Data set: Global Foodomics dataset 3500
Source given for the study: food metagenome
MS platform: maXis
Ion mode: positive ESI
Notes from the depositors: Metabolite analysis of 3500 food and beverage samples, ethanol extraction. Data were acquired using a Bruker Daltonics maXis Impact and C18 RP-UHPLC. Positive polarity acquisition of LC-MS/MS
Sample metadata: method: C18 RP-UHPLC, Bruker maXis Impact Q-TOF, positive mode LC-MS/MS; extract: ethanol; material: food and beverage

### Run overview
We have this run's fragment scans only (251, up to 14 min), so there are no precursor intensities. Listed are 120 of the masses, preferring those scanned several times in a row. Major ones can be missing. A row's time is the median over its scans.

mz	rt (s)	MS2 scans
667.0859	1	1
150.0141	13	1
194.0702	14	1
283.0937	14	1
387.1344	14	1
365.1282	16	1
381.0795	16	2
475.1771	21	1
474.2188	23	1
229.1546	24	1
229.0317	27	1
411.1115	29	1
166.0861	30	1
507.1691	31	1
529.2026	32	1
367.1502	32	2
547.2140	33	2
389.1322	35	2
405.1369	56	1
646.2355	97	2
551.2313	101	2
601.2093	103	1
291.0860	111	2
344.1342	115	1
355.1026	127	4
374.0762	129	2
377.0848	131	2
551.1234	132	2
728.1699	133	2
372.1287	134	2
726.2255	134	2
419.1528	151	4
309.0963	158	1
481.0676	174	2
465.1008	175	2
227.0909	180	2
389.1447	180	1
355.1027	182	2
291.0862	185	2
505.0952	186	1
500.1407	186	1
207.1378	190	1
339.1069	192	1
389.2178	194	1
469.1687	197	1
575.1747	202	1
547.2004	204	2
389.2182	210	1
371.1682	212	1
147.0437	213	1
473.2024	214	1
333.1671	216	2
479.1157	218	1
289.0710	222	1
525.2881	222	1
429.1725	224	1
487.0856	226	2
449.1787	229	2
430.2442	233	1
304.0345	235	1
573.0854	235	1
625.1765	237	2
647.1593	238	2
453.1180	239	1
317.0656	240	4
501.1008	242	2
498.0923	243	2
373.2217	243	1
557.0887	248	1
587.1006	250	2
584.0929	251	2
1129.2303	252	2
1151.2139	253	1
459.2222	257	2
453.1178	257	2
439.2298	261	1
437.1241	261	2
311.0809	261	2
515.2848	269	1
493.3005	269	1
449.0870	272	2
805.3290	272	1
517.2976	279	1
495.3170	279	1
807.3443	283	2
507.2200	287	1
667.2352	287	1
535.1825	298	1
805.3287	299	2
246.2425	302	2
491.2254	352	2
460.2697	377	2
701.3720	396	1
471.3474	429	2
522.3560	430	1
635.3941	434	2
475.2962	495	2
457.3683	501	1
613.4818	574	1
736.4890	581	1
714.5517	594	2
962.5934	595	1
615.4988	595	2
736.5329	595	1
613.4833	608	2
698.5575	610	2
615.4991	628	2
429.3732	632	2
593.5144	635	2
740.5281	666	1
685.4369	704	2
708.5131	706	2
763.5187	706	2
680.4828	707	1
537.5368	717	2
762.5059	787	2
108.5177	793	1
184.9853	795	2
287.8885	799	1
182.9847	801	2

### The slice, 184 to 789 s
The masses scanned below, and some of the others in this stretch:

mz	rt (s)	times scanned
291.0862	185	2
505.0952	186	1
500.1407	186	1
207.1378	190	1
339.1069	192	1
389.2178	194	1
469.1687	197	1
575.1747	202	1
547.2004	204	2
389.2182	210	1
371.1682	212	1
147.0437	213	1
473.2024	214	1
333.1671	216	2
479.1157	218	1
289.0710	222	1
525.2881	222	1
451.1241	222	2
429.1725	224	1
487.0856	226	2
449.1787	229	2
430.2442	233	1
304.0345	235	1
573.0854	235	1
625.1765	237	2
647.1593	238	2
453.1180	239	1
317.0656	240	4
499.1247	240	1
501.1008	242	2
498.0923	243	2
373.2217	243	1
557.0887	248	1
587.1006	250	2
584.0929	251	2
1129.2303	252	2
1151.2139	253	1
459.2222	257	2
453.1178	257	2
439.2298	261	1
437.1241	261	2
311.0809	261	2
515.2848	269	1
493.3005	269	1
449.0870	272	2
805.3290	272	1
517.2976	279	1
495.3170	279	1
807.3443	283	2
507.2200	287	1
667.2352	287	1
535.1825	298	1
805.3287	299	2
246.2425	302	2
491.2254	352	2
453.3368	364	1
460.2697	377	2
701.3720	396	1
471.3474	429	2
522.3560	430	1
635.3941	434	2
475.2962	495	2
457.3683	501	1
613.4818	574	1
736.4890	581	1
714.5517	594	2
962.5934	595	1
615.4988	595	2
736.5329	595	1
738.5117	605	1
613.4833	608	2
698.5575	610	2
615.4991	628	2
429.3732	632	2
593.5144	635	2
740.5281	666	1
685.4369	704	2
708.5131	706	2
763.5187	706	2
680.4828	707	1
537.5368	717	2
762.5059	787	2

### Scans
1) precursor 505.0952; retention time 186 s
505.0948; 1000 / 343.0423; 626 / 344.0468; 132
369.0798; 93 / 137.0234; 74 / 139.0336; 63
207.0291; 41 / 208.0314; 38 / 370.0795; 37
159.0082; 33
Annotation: Ion C21H22NaO13+, likely [M+Na]+ of C21H22O13; structure open.
Ranked candidates for C21H22O13 [M+Na]+: O=C(Cc1c(O)cc(O)cc1OC(=O)c1ccc(O)c(O)c1)OC1OC(CO)C(O)C(O)C1O: 0.11; none of these: 0.89
Peak assignments: 137.0234 C7H5O3+; 207.0291 C10H7O5+; 343.0423 C15H12NaO8+; 505.0948 C21H22NaO13+ (precursor)

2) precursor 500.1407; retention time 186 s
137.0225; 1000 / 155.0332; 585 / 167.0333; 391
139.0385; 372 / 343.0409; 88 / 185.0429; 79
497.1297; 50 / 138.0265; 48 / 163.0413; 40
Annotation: Comes out with scan 1, and together they fit one molecule, C21H22O13, as [M+Na]+ there and [M+NH4]+ here. That would make the ion C21H26NO13+.
Ranked candidates for C21H22O13 [M+NH4]+: O=C(O)Cc1c(O)cc(OC2OC(CO)C(O)C(O)C2O)cc1OC(=O)c1ccc(O)c(O)c1: 0.15; O=C(O)Cc1c(O)cc(O)cc1OC1OC(COC(=O)c2ccc(O)c(O)c2)C(O)C(O)C1O (in silico): 0.04; none of these: 0.81
Peak assignments: 137.0225 C7H5O3+; 139.0385 C7H7O3+; 155.0332 C7H7O4+; 167.0333 C8H7O4+

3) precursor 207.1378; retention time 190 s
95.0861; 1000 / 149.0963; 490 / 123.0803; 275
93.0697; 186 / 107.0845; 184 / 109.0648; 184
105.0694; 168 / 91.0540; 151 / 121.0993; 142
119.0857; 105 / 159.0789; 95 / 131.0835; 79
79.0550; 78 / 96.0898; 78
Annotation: The ion is C13H19O2+.
Peak assignments: 79.0550 C6H7+; 91.0540 C7H7+; 93.0697 C7H9+; 95.0861 C7H11+; 105.0694 C8H9+; 107.0845 C8H11+; 109.0648 C7H9O+; 119.0857 C9H11+; 123.0803 C8H11O+; 149.0963 C10H13O+

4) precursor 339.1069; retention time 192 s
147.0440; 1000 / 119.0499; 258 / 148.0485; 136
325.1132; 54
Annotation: Tentatively 4-P-Coumaroylquinic acid, O=C(C=Cc1ccc(O)cc1)OC1C(O)CC(O)(C(=O)O)CC1O or a related isomer (C16H18O8, [M+H]+).
Peak assignments: 119.0499 C8H7O+; 147.0440 C9H7O2+

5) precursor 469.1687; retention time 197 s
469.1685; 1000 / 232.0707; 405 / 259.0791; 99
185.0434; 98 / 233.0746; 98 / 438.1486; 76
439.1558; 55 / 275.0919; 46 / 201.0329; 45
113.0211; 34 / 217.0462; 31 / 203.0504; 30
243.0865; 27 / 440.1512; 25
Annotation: Tentatively COc1cc(C=CCO)cc(OC)c1OC(CO)COC1OC(CO)C(O)C(O)C1O or a related isomer (C20H30O11, [M+Na]+).
Peak assignments: 113.0211 C3H6NaO3+; 185.0434 C8H9O5+; 217.0462 C10H10NaO4+; 232.0707 C11H13NaO4+•; 243.0865 C11H15O6+; 259.0791 C9H16NaO7+; 438.1486 C19H27NaO10+•; 439.1558 C19H28NaO10+; 469.1685 C20H30NaO11+ (precursor)

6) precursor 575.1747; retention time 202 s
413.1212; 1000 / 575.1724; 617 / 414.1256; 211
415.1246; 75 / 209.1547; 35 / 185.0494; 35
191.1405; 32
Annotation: Ion C26H32NaO13+, likely [M+Na]+ of C26H32O13; structure open.
Peak assignments: 413.1212 C20H22NaO8+; 575.1724 C26H32NaO13+ (precursor)

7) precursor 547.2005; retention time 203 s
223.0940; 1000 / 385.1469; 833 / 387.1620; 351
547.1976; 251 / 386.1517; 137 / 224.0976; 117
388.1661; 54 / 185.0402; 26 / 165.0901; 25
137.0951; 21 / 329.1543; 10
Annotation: Ion C22H36NaO14+, likely [M+Na]+ of C22H36O14; structure open.
Peak assignments: 223.0940 C10H16NaO4+; 385.1469 C16H26NaO9+; 387.1620 C16H28NaO9+; 547.1976 C22H36NaO14+ (precursor)

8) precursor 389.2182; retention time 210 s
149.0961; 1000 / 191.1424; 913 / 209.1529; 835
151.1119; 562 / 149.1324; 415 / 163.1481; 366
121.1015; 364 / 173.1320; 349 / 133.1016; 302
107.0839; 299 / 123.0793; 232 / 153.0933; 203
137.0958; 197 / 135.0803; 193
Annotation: Ion C19H33O8+, likely [M+H]+ of C19H32O8; structure open.
Peak assignments: 121.1015 C9H13+; 133.1016 C10H13+; 135.0803 C9H11O+; 137.0958 C9H13O+; 149.0961 C10H13O+; 149.1324 C11H17+; 151.1119 C10H15O+; 163.1481 C12H19+; 173.1320 C13H17+; 191.1424 C13H19O+; 209.1529 C13H21O2+

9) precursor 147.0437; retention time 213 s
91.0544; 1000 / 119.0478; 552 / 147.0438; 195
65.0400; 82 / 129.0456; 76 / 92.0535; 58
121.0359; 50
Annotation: The ion is C9H7O2+. A better scan would help confirm this.
Peak assignments: 91.0544 C7H7+; 147.0438 C9H7O2+ (precursor)

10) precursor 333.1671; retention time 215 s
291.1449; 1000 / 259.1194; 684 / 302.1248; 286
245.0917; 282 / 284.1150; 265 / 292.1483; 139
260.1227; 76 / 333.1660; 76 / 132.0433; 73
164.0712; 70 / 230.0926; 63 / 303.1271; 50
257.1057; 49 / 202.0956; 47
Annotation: Ion C15H21N6O3+, likely [M+H]+ of C15H20N6O3; structure open.
Peak assignments: 164.0712 C9H10NO2+; 230.0926 C12H12N3O2+; 245.0917 C13H13N2O3+; 259.1194 C13H15N4O2+; 284.1150 C14H14N5O2+; 291.1449 C14H19N4O3+; 302.1248 C14H16N5O3+; 333.1660 C15H21N6O3+ (precursor)

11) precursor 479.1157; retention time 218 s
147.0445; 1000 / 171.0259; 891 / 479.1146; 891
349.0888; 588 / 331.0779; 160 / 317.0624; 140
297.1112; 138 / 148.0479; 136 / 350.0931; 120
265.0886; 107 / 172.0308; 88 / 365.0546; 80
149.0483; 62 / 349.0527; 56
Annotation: Ion C20H24NaO12+, likely [M+Na]+ of C20H24O12; structure open.
Peak assignments: 147.0445 C9H7O2+; 171.0259 C5H8NaO5+; 265.0886 C8H18NaO8+; 317.0624 C14H14NaO7+; 331.0779 C15H16NaO7+; 349.0527 C14H14NaO9+; 349.0888 C15H18NaO8+; 479.1146 C20H24NaO12+ (precursor)

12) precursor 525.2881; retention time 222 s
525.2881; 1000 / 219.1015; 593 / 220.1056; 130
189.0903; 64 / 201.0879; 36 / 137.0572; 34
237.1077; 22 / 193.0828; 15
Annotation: Tentatively undecaethylene glycol, OCCOCCOCCOCCOCCOCCOCCOCCOCCOCCOCCO (C22H46O12, [M+Na]+). This ion alone may not settle the call.
Peak assignments: 189.0903 C12H13O2+; 219.1015 C13H15O3+; 525.2881 C22H46NaO12+ (precursor)

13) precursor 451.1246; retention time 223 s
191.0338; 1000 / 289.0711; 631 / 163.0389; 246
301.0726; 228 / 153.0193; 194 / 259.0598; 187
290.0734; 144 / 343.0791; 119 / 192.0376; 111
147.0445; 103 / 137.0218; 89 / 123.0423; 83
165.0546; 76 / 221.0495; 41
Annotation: Ion C21H23O11+, likely [M+H]+ of C21H22O11; structure open. Class: Flavonoids.
Ranked candidates for C21H22O11 [M+H]+: Eriodictyol-7-O-glucoside, O=C1CC(c2ccc(O)c(O)c2)Oc2cc(OC3OC(CO)C(O)C(O)C3O)cc(O)c21: 0.08; 5,7,3',5'-tetrahydroxyflavanone-7-O-glucopyranoside, O=C1CC(c2cc(O)cc(O)c2)Oc2cc(OC3OC(CO)C(O)C(O)C3O)cc(O)c21: 0.05; none of these: 0.87
Peak assignments: 147.0445 C9H7O2+; 163.0389 C9H7O3+; 165.0546 C9H9O3+; 191.0338 C10H7O4+; 259.0598 C14H11O5+; 289.0711 C15H13O6+

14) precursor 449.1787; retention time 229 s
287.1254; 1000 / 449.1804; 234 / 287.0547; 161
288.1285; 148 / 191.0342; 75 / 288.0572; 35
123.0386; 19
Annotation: Ion C21H30NaO9+, likely [M+Na]+ of C21H30O9; structure open.
Peak assignments: 191.0342 C10H7O4+; 287.1254 C15H20NaO4+; 449.1804 C21H30NaO9+ (precursor)

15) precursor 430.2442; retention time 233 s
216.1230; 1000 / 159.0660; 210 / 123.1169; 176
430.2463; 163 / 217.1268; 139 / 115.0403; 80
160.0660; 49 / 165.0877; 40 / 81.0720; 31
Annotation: Likely COC(=O)CCC(=O)OCCN1C(C)(C)CC(OC(=O)CCC(=O)OC)CC1(C)C (C21H35NO8, [M+H]+).
Ranked candidates for C21H35NO8 [M+H]+: COC(=O)CCC(=O)OCCN1C(C)(C)CC(OC(=O)CCC(=O)OC)CC1(C)C: 0.77; none of these: 0.23
Peak assignments: 123.1169 C9H15+; 159.0660 C7H11O4+ (piece *CCOC(=O)CCC(=O)OC); 216.1230 C10H18NO4+; 430.2463 C21H36NO8+ (precursor)

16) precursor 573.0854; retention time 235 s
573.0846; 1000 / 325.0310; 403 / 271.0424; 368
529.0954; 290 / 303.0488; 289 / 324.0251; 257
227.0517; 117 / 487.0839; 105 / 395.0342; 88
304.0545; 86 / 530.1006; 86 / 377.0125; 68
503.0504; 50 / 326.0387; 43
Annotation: [M+Na]+ of C24H22O15. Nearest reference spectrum Quercetin 3-O-malonylglucoside, O=C(O)CC(=O)OCC1OC(Oc2c(-c3ccc(O)c(O)c3)oc3cc(O)cc(O)c3c2=O)C(O)C(O)C1O; the fit is partial, so an isomer is as likely.
Peak assignments: 227.0517 C8H12NaO6+; 271.0424 C9H12NaO8+; 325.0310 C15H10NaO7+; 326.0387 C15H11NaO7+•; 487.0839 C21H20NaO12+; 529.0954 C23H22NaO13+; 573.0846 C24H22NaO15+ (precursor)

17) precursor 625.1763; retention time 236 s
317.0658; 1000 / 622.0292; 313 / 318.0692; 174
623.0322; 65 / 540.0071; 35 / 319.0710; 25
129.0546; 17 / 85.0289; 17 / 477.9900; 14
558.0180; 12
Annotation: The ion is C28H33O16+.
Peak assignments: 317.0658 C16H13O7+

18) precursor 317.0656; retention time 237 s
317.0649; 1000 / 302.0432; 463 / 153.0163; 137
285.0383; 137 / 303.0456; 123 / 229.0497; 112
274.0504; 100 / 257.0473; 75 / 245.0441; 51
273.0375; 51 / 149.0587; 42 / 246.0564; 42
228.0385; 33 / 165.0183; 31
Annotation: The ion is C16H13O7+. May be an in-source fragment.
Peak assignments: 149.0587 C9H9O2+; 165.0183 C8H5O4+; 229.0497 C13H9O4+; 245.0441 C13H9O5+; 285.0383 C15H9O6+; 302.0432 C15H10O7+•; 317.0649 C16H13O7+ (precursor)

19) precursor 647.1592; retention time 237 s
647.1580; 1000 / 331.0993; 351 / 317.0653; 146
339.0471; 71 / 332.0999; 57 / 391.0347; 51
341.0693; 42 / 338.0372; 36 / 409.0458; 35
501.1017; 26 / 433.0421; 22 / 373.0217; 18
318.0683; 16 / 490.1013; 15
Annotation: Ion C28H32NaO16+, likely [M+Na]+ of C28H32O16; structure open.
Ranked candidates for C28H32O16 [M+Na]+: Isorhamnetin 3-O-neohesperidoside, COc1cc(-c2oc3cc(O)cc(O)c3c(=O)c2OC2OC(CO)C(O)C(O)C2OC2OC(C)C(O)C(O)C2O)ccc1O: 0.06; 7-O-Methylrutin, COc1cc(O)c2c(=O)c(OC3OC(COC4OC(C)C(O)C(O)C4O)C(O)C(O)C3O)c(-c3ccc(O)c(O)c3)oc2c1: 0.04; none of these: 0.90
Peak assignments: 317.0653 C16H13O7+; 331.0993 C12H20NaO9+; 339.0471 C16H12NaO7+; 341.0693 C9H18NaO12+; 433.0421 C19H13O12+; 647.1580 C28H32NaO16+ (precursor)

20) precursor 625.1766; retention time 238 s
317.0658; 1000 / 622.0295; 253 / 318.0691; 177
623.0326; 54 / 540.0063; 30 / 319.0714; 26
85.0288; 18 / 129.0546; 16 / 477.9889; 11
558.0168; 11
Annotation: Appears at about the same time as scan 19, and the two masses fit one molecule, C28H32O16, as [M+Na]+ there and [M+H]+ here. [M+H]+, C28H32O16, COc1cc(-c2oc3cc(O)cc(O)c3c(=O)c2OC2OC(COC3OC(C)C(O)C(O)C3O)C(O)C(O)C2O)ccc1O, isorhamnetin-3-O-rutinoside [level 2] The isomer Isorhamnetin 3-O-neohesperidoside (COc1cc(-c2oc3cc(O)cc(O)c3c(=O)c2OC2OC(CO)C(O)C(O)C2OC2OC(C)C(O)C(O)C2O)ccc1O) fits about as well.
Peak assignments: 85.0288 C4H5O2+; 129.0546 C6H9O3+; 317.0658 C16H13O7+

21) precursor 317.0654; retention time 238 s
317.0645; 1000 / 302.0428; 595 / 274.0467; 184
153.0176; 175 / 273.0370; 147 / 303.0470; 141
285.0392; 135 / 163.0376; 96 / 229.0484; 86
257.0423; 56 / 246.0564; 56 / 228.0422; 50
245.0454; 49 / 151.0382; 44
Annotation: The ion is C16H13O7+.
Peak assignments: 151.0382 C8H7O3+; 153.0176 C7H5O4+; 229.0484 C13H9O4+; 245.0454 C13H9O5+; 274.0467 C14H10O6+•; 285.0392 C15H9O6+; 302.0428 C15H10O7+•; 317.0645 C16H13O7+ (precursor)

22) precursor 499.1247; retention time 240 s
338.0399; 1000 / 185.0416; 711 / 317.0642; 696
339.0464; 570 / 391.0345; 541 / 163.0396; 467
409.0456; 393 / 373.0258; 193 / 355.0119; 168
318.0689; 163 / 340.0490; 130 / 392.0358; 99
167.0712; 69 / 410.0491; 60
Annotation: The ion is C25H23O11+. A better scan would help confirm this. Some main peaks are unassigned, so the spectrum may be mixed.

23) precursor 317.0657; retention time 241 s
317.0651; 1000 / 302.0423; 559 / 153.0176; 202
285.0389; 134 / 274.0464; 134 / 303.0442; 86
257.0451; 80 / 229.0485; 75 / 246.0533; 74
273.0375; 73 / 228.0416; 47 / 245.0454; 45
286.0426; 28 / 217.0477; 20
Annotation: The ion is C16H13O7+.
Peak assignments: 153.0176 C7H5O4+; 229.0485 C13H9O4+; 245.0454 C13H9O5+; 246.0533 C13H10O5+•; 257.0451 C14H9O5+; 274.0464 C14H10O6+•; 285.0389 C15H9O6+; 302.0423 C15H10O7+•; 317.0651 C16H13O7+ (precursor)

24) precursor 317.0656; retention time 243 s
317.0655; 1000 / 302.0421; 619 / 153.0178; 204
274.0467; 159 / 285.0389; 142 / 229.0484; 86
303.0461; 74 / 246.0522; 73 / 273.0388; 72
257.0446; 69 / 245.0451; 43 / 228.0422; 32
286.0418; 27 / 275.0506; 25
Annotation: The ion is C16H13O7+.
Peak assignments: 153.0178 C7H5O4+; 229.0484 C13H9O4+; 245.0451 C13H9O5+; 246.0522 C13H10O5+•; 257.0446 C14H9O5+; 273.0388 C14H9O6+; 274.0467 C14H10O6+•; 285.0389 C15H9O6+; 302.0421 C15H10O7+•; 317.0655 C16H13O7+ (precursor)

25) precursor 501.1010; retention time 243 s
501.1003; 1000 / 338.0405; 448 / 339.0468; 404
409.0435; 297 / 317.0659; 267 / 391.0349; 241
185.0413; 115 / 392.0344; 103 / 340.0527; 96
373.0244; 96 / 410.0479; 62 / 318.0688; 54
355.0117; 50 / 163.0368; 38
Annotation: Ion C22H22NaO12+, likely [M+Na]+ of C22H22O12; structure open. Class: Flavonoids.
Ranked candidates for C22H22O12 [M+Na]+: Rhamnetin 3-galactoside, COc1cc(O)c2c(=O)c(OC3OC(CO)C(O)C(O)C3O)c(-c3ccc(O)c(O)c3)oc2c1: 0.22; Isorhamnetin-3-O-glucoside, COc1cc(-c2oc3cc(O)cc(O)c3c(=O)c2OC2OC(CO)C(O)C(O)C2O)ccc1O: 0.20; none of these: 0.58
Peak assignments: 163.0368 C7H8NaO3+; 185.0413 C6H10NaO5+; 317.0659 C16H13O7+; 338.0405 C16H11NaO7+•; 339.0468 C16H12NaO7+; 392.0344 C15H13NaO11+•; 501.1003 C22H22NaO12+ (precursor)

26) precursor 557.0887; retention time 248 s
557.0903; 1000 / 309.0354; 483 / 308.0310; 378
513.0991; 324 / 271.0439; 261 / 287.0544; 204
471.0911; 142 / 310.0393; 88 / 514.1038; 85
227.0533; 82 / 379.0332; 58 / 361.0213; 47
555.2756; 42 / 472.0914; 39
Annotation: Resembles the [M+Na]+ spectrum of Quercetin 3-O-malonylglucoside (O=C(O)CC(=O)OCC1OC(Oc2c(-c3ccc(O)c(O)c3)oc3cc(O)cc(O)c3c2=O)C(O)C(O)C1O, m/z 573.0851); the precursor differs by -O. (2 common, 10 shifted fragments) Formula C24H22O14, [M+Na]+. The link is tentative.
Peak assignments: 227.0533 C8H12NaO6+; 271.0439 C11H11O8+; 287.0544 C15H11O6+; 309.0354 C15H10NaO6+; 513.0991 C23H22NaO12+; 557.0903 C24H22NaO14+ (precursor)

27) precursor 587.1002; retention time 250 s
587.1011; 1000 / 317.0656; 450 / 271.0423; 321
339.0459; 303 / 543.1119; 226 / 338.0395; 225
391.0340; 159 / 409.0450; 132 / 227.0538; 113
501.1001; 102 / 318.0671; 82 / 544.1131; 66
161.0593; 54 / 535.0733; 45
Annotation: Ion C25H24NaO15+, likely [M+Na]+ of C25H24O15; structure open.
Ranked candidates for C25H24O15 [M+Na]+: Isorhamnetin 3-(6''-malonylglucoside), COc1cc(-c2oc3cc(O)cc(O)c3c(=O)c2OC2OC(COC(=O)CC(=O)O)C(O)C(O)C2O)ccc1O: 0.24; COc1cc(O)c2c(=O)c(OC3OC(COC(=O)CC(=O)O)C(O)C(O)C3O)c(-c3ccc(O)c(O)c3)oc2c1 (in silico): 0.12; none of these: 0.64
Peak assignments: 161.0593 C10H9O2+; 271.0423 C9H12NaO8+; 317.0656 C16H13O7+; 338.0395 C16H11NaO7+•; 339.0459 C16H12NaO7+; 501.1001 C22H22NaO12+; 535.0733 C23H19O15+; 543.1119 C24H24NaO13+; 587.1011 C25H24NaO15+ (precursor)

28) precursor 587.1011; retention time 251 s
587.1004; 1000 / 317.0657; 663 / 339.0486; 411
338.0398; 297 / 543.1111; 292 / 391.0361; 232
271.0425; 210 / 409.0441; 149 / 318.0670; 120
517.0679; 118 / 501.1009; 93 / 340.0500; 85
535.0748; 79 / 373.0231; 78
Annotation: Ion C25H24NaO15+, likely [M+Na]+ of C25H24O15; structure open. Class: Flavonoids.
Ranked candidates for C25H24O15 [M+Na]+: Isorhamnetin 3-(6''-malonylglucoside), COc1cc(-c2oc3cc(O)cc(O)c3c(=O)c2OC2OC(COC(=O)CC(=O)O)C(O)C(O)C2O)ccc1O: 0.24; COc1cc(O)c2c(=O)c(OC3OC(COC(=O)CC(=O)O)C(O)C(O)C3O)c(-c3ccc(O)c(O)c3)oc2c1 (in silico): 0.12; none of these: 0.64
Peak assignments: 271.0425 C9H12NaO8+; 317.0657 C16H13O7+; 338.0398 C16H11NaO7+•; 501.1009 C22H22NaO12+; 543.1111 C24H24NaO13+; 587.1004 C25H24NaO15+ (precursor)

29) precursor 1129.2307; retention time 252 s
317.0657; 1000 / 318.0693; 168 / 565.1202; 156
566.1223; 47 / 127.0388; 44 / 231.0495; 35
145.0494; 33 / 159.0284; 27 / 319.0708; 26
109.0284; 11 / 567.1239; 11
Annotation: Comes out with scan 27, and the two masses fit one molecule, C25H24O15, as [M+Na]+ there and [2M+H]+ here. So this ion is probably C50H49O30+.
Peak assignments: 127.0388 C6H7O3+; 317.0657 C16H13O7+

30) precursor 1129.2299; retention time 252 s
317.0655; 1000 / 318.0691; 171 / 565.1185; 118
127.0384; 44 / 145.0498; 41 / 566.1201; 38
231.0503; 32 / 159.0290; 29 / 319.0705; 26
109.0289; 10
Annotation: Appears at about the same time as scan 27, and together they fit one molecule, C25H24O15, as [M+Na]+ there and [2M+H]+ here. That would make the ion C50H49O30+.
Peak assignments: 127.0384 C6H7O3+; 145.0498 C6H9O4+; 317.0655 C16H13O7+

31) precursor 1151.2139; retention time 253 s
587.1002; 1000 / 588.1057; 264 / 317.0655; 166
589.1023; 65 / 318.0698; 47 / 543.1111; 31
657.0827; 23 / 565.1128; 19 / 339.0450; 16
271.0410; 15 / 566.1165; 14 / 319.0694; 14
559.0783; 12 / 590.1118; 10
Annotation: Appears at about the same time as scan 27, and the two masses fit one molecule, C25H24O15, as [M+Na]+ there and [2M+Na]+ here. The ion is then C50H48NaO30+.

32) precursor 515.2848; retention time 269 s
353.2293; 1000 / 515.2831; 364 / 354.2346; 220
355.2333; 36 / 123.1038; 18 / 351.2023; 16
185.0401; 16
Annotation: Ion C24H44NaO10+, likely [M+Na]+ of C24H44O10; structure open.
Peak assignments: 353.2293 C18H34NaO5+; 515.2831 C24H44NaO10+ (precursor)

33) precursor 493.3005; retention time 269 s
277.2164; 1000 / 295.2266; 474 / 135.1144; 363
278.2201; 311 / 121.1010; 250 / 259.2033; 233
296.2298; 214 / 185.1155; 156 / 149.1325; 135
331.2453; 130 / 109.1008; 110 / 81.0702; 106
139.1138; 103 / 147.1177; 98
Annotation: The ion is C24H45O10+. This ion alone may not settle the call. Some main peaks are unassigned, so the spectrum may be mixed.

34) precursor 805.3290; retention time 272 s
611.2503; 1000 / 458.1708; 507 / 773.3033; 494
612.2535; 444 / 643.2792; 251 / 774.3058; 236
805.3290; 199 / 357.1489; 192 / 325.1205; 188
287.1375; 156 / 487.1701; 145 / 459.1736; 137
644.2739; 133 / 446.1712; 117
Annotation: Tentative: Ep-PxB-5 (C41H48N4O13, [M+H]+), C=CC1=C(C)C(=Cc2[nH]c(C3c4[nH]c(Cc5[nH]c(C=O)c(C)c5CCOC5OC(CO)C(O)C(O)C5O)c(C)c4C(=O)C3C(=O)OC)c(CCC(=O)O)c2C)NC1=O, or a close isomer.
Peak assignments: 287.1375 C16H19N2O3+; 446.1712 C25H24N3O5+; 458.1708 C26H24N3O5+; 487.1701 C24H27N2O9+; 773.3033 C40H45N4O12+; 805.3290 C41H49N4O13+ (precursor)

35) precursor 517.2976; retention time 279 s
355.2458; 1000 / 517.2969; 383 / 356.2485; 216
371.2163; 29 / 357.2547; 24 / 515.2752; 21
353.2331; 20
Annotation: Best ion formula, uncertain: C34H37N4O+. A better scan would help confirm this.

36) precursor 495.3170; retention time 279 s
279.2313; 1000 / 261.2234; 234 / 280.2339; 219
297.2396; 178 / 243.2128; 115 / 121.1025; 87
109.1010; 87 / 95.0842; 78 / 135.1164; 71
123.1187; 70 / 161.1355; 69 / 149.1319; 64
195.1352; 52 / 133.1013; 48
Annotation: Fragments with one fitting formula: 149.1319 C11H17+, 135.1164 C10H15+, 109.1010 C8H13+.

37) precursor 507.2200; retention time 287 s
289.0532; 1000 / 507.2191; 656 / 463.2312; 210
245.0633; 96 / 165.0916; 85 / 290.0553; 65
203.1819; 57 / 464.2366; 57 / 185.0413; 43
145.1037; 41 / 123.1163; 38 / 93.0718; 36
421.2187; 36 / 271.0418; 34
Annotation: Ion C24H36NaO10+, likely [M+Na]+ of C24H36O10; structure open.
Peak assignments: 165.0916 C10H13O2+; 185.0413 C6H10NaO5+; 245.0633 C8H14NaO7+; 289.0532 C9H14NaO9+; 463.2312 C23H36NaO8+; 507.2191 C24H36NaO10+ (precursor)

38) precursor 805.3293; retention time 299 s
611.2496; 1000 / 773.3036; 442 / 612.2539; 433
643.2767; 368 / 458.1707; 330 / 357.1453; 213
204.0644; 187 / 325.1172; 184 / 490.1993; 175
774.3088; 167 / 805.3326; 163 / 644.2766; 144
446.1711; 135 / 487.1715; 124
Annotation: Formula C41H48N4O13, ion [M+H]+. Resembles Ep-PxB-5 (C=CC1=C(C)C(=Cc2[nH]c(C3c4[nH]c(Cc5[nH]c(C=O)c(C)c5CCOC5OC(CO)C(O)C(O)C5O)c(C)c4C(=O)C3C(=O)OC)c(CCC(=O)O)c2C)NC1=O) but not peak for peak; possibly an isomer.
Peak assignments: 325.1172 C18H17N2O4+; 357.1453 C19H21N2O5+; 446.1711 C25H24N3O5+; 458.1707 C26H24N3O5+; 487.1715 C24H27N2O9+; 643.2767 C35H39N4O8+; 773.3036 C40H45N4O12+; 805.3326 C41H49N4O13+ (precursor)

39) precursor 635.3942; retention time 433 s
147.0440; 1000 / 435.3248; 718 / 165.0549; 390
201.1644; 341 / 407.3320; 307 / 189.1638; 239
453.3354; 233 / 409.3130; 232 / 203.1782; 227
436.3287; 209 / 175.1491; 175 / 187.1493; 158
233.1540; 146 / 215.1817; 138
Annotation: Ion C39H55O7+, likely [M+H]+ of C39H54O7; structure open.
Peak assignments: 147.0440 C9H7O2+; 165.0549 C9H9O3+; 175.1491 C13H19+; 189.1638 C14H21+; 201.1644 C15H21+; 233.1540 C15H21O2+; 407.3320 C29H43O+; 435.3248 C30H43O2+; 453.3354 C30H45O3+

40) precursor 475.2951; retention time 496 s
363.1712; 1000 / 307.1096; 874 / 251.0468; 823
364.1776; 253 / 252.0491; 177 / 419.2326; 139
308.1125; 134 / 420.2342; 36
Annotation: Ion C28H44O4P+, likely [M+H]+ of C28H43O4P; structure open. Class: Organic phosphoric acids and derivatives.
Peak assignments: 251.0468 C12H12O4P+; 307.1096 C16H20O4P+; 363.1712 C20H28O4P+; 419.2326 C24H36O4P+

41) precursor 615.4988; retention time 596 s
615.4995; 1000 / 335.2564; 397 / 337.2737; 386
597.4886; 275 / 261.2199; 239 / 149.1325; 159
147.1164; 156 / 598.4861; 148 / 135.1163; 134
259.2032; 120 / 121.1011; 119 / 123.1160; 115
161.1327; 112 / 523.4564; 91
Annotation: Best ion formula, uncertain: C39H67O5+.
Peak assignments: 121.1011 C9H13+; 123.1160 C9H15+; 135.1163 C10H15+; 147.1164 C11H15+; 149.1325 C11H17+; 161.1327 C12H17+; 261.2199 C18H29O+; 335.2564 C21H35O3+; 337.2737 C21H37O3+; 597.4886 C39H65O4+; 615.4995 C39H67O5+ (precursor)

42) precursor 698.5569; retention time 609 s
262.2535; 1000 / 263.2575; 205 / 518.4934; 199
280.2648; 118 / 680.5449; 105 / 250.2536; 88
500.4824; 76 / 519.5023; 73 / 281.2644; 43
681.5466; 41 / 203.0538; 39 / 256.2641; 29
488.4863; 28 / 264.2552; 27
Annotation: Ion C40H76NO8+, likely [M+H]+ of C40H75NO8; structure open.
Peak assignments: 250.2536 C17H32N+; 262.2535 C18H32N+; 280.2648 C18H34NO+; 500.4824 C34H62NO+; 518.4934 C34H64NO2+; 680.5449 C40H74NO7+

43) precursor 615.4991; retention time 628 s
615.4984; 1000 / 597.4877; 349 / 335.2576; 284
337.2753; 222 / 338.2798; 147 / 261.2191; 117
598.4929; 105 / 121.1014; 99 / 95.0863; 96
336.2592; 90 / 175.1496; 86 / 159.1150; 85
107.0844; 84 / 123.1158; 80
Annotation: Best ion formula, uncertain: C39H67O5+.
Peak assignments: 95.0863 C7H11+; 121.1014 C9H13+; 123.1158 C9H15+; 335.2576 C21H35O3+; 337.2753 C21H37O3+; 597.4877 C39H65O4+; 615.4984 C39H67O5+ (precursor)

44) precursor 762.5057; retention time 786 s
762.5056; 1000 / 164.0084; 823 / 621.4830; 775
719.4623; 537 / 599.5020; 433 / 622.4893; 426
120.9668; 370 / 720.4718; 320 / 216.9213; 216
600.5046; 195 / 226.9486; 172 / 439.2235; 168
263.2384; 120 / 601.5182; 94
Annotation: Ion C41H74NNaO8P+, likely [M+Na]+ of C41H74NO8P; structure open.
Peak assignments: 164.0084 C2H8NNaO4P+; 621.4830 C39H66NaO4+; 719.4623 C39H69NaO8P+; 720.4718 C39H70NaO8P+•; 762.5056 C41H74NNaO8P+ (precursor)

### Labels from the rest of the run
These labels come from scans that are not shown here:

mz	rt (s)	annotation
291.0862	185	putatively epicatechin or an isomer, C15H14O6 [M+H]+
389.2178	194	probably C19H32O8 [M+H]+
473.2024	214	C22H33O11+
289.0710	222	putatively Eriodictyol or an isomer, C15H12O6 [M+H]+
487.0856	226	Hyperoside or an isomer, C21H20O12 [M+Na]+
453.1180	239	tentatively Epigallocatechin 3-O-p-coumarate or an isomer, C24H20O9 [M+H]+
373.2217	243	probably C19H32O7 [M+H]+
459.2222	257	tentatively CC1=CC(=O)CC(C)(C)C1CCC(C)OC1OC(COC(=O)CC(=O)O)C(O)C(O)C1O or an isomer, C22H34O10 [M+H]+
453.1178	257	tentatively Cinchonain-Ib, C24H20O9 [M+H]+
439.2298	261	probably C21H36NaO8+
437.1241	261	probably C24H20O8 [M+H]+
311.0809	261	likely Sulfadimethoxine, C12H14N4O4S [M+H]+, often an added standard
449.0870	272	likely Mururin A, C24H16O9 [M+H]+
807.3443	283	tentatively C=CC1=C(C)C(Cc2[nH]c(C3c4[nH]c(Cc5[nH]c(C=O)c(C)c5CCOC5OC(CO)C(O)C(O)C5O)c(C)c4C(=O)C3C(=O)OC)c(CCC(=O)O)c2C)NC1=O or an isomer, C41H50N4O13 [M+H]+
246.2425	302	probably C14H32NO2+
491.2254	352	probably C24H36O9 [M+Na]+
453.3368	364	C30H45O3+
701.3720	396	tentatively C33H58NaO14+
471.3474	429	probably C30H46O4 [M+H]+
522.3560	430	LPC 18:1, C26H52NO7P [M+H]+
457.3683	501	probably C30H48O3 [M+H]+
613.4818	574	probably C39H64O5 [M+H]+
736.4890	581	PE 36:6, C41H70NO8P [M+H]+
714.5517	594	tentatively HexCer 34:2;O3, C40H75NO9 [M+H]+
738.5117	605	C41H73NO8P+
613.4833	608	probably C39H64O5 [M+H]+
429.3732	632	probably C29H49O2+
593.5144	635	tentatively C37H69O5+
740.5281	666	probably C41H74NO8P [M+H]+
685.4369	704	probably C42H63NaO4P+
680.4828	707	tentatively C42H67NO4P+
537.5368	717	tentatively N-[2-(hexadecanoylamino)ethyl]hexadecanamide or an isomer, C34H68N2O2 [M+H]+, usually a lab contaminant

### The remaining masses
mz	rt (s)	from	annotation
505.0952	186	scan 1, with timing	probably [M+Na]+ of the molecule that gives 500.1407 (C21H22O13)
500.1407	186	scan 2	probably C21H22O13 [M+NH4]+
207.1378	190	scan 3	C13H19O2+
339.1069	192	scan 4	tentatively 4-P-Coumaroylquinic acid or an isomer, C16H18O8 [M+H]+
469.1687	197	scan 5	tentatively COc1cc(C=CCO)cc(OC)c1OC(CO)COC1OC(CO)C(O)C(O)C1O or an isomer, C20H30O11 [M+Na]+
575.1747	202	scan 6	probably C26H32O13 [M+Na]+
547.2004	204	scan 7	probably C22H36O14 [M+Na]+
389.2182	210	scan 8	probably C19H32O8 [M+H]+
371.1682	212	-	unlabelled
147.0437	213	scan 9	probably C9H7O2+
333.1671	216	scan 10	probably C15H20N6O3 [M+H]+
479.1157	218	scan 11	probably C20H24O12 [M+Na]+
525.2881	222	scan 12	tentatively undecaethylene glycol, C22H46O12 [M+Na]+, usually a lab contaminant
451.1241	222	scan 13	probably C21H22O11 [M+H]+
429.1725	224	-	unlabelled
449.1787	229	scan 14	probably C21H30O9 [M+Na]+
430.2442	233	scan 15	likely COC(=O)CCC(=O)OCCN1C(C)(C)CC(OC(=O)CCC(=O)OC)CC1(C)C, C21H35NO8 [M+H]+, usually a lab contaminant
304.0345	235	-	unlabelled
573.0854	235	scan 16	tentatively Quercetin 3-O-malonylglucoside or an isomer, C24H22O15 [M+Na]+
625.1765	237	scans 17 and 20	putatively isorhamnetin-3-O-rutinoside or an isomer, C28H32O16 [M+H]+
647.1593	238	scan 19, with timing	probably [M+Na]+ of the molecule that gives 625.1765 (putatively isorhamnetin-3-O-rutinoside or an isomer)
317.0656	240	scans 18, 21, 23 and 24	probably C16H13O7+
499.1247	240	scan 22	probably C25H23O11+ (the spectrum may be mixed)
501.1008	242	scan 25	probably C22H22O12 [M+Na]+
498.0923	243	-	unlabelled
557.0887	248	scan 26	probably C24H22O14 [M+Na]+
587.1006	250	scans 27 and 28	probably C25H24O15 [M+Na]+
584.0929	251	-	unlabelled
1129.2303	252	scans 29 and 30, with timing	probably [2M+H]+ of the molecule that gives 587.1006 (C25H24O15)
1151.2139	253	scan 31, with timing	probably [2M+Na]+ of the molecule that gives 587.1006 (C25H24O15)
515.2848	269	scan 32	probably C24H44O10 [M+Na]+
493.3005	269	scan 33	probably C24H45O10+ (the spectrum may be mixed)
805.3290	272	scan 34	tentatively Ep-PxB-5 or an isomer, C41H48N4O13 [M+H]+
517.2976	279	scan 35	tentatively C34H37N4O+
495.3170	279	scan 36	unlabelled
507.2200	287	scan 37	probably C24H36O10 [M+Na]+
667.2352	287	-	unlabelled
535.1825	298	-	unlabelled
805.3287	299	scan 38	tentatively Ep-PxB-5 or an isomer, C41H48N4O13 [M+H]+
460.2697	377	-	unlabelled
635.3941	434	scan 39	probably C39H54O7 [M+H]+
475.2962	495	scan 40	probably C28H43O4P [M+H]+
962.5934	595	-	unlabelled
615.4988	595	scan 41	tentatively C39H67O5+
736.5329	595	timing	probably [M+Na]+ of the molecule that gives 714.5517 (tentatively HexCer 34:2;O3)
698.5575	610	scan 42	probably C40H75NO8 [M+H]+
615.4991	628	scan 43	tentatively C39H67O5+
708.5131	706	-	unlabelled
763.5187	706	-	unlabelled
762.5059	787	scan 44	probably C41H74NO8P [M+Na]+

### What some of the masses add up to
- At 186 s, 2 masses probably come from one molecule, C21H22O13: 500.1407 [M+NH4]+ and 505.0952 [M+Na]+.
- At 237 s, 2 masses probably come from one molecule, putatively isorhamnetin-3-O-rutinoside or an isomer (C28H32O16): 625.1765 [M+H]+ and 647.1593 [M+Na]+.
- At 250 s, 3 masses probably come from one molecule, C25H24O15: 587.1006 [M+Na]+, 1129.2303 [2M+H]+ and 1151.2139 [2M+Na]+.
- At 594 s, 2 masses probably come from one molecule, tentatively HexCer 34:2;O3 (C40H75NO9): 714.5517 [M+H]+ and 736.5329 [M+Na]+.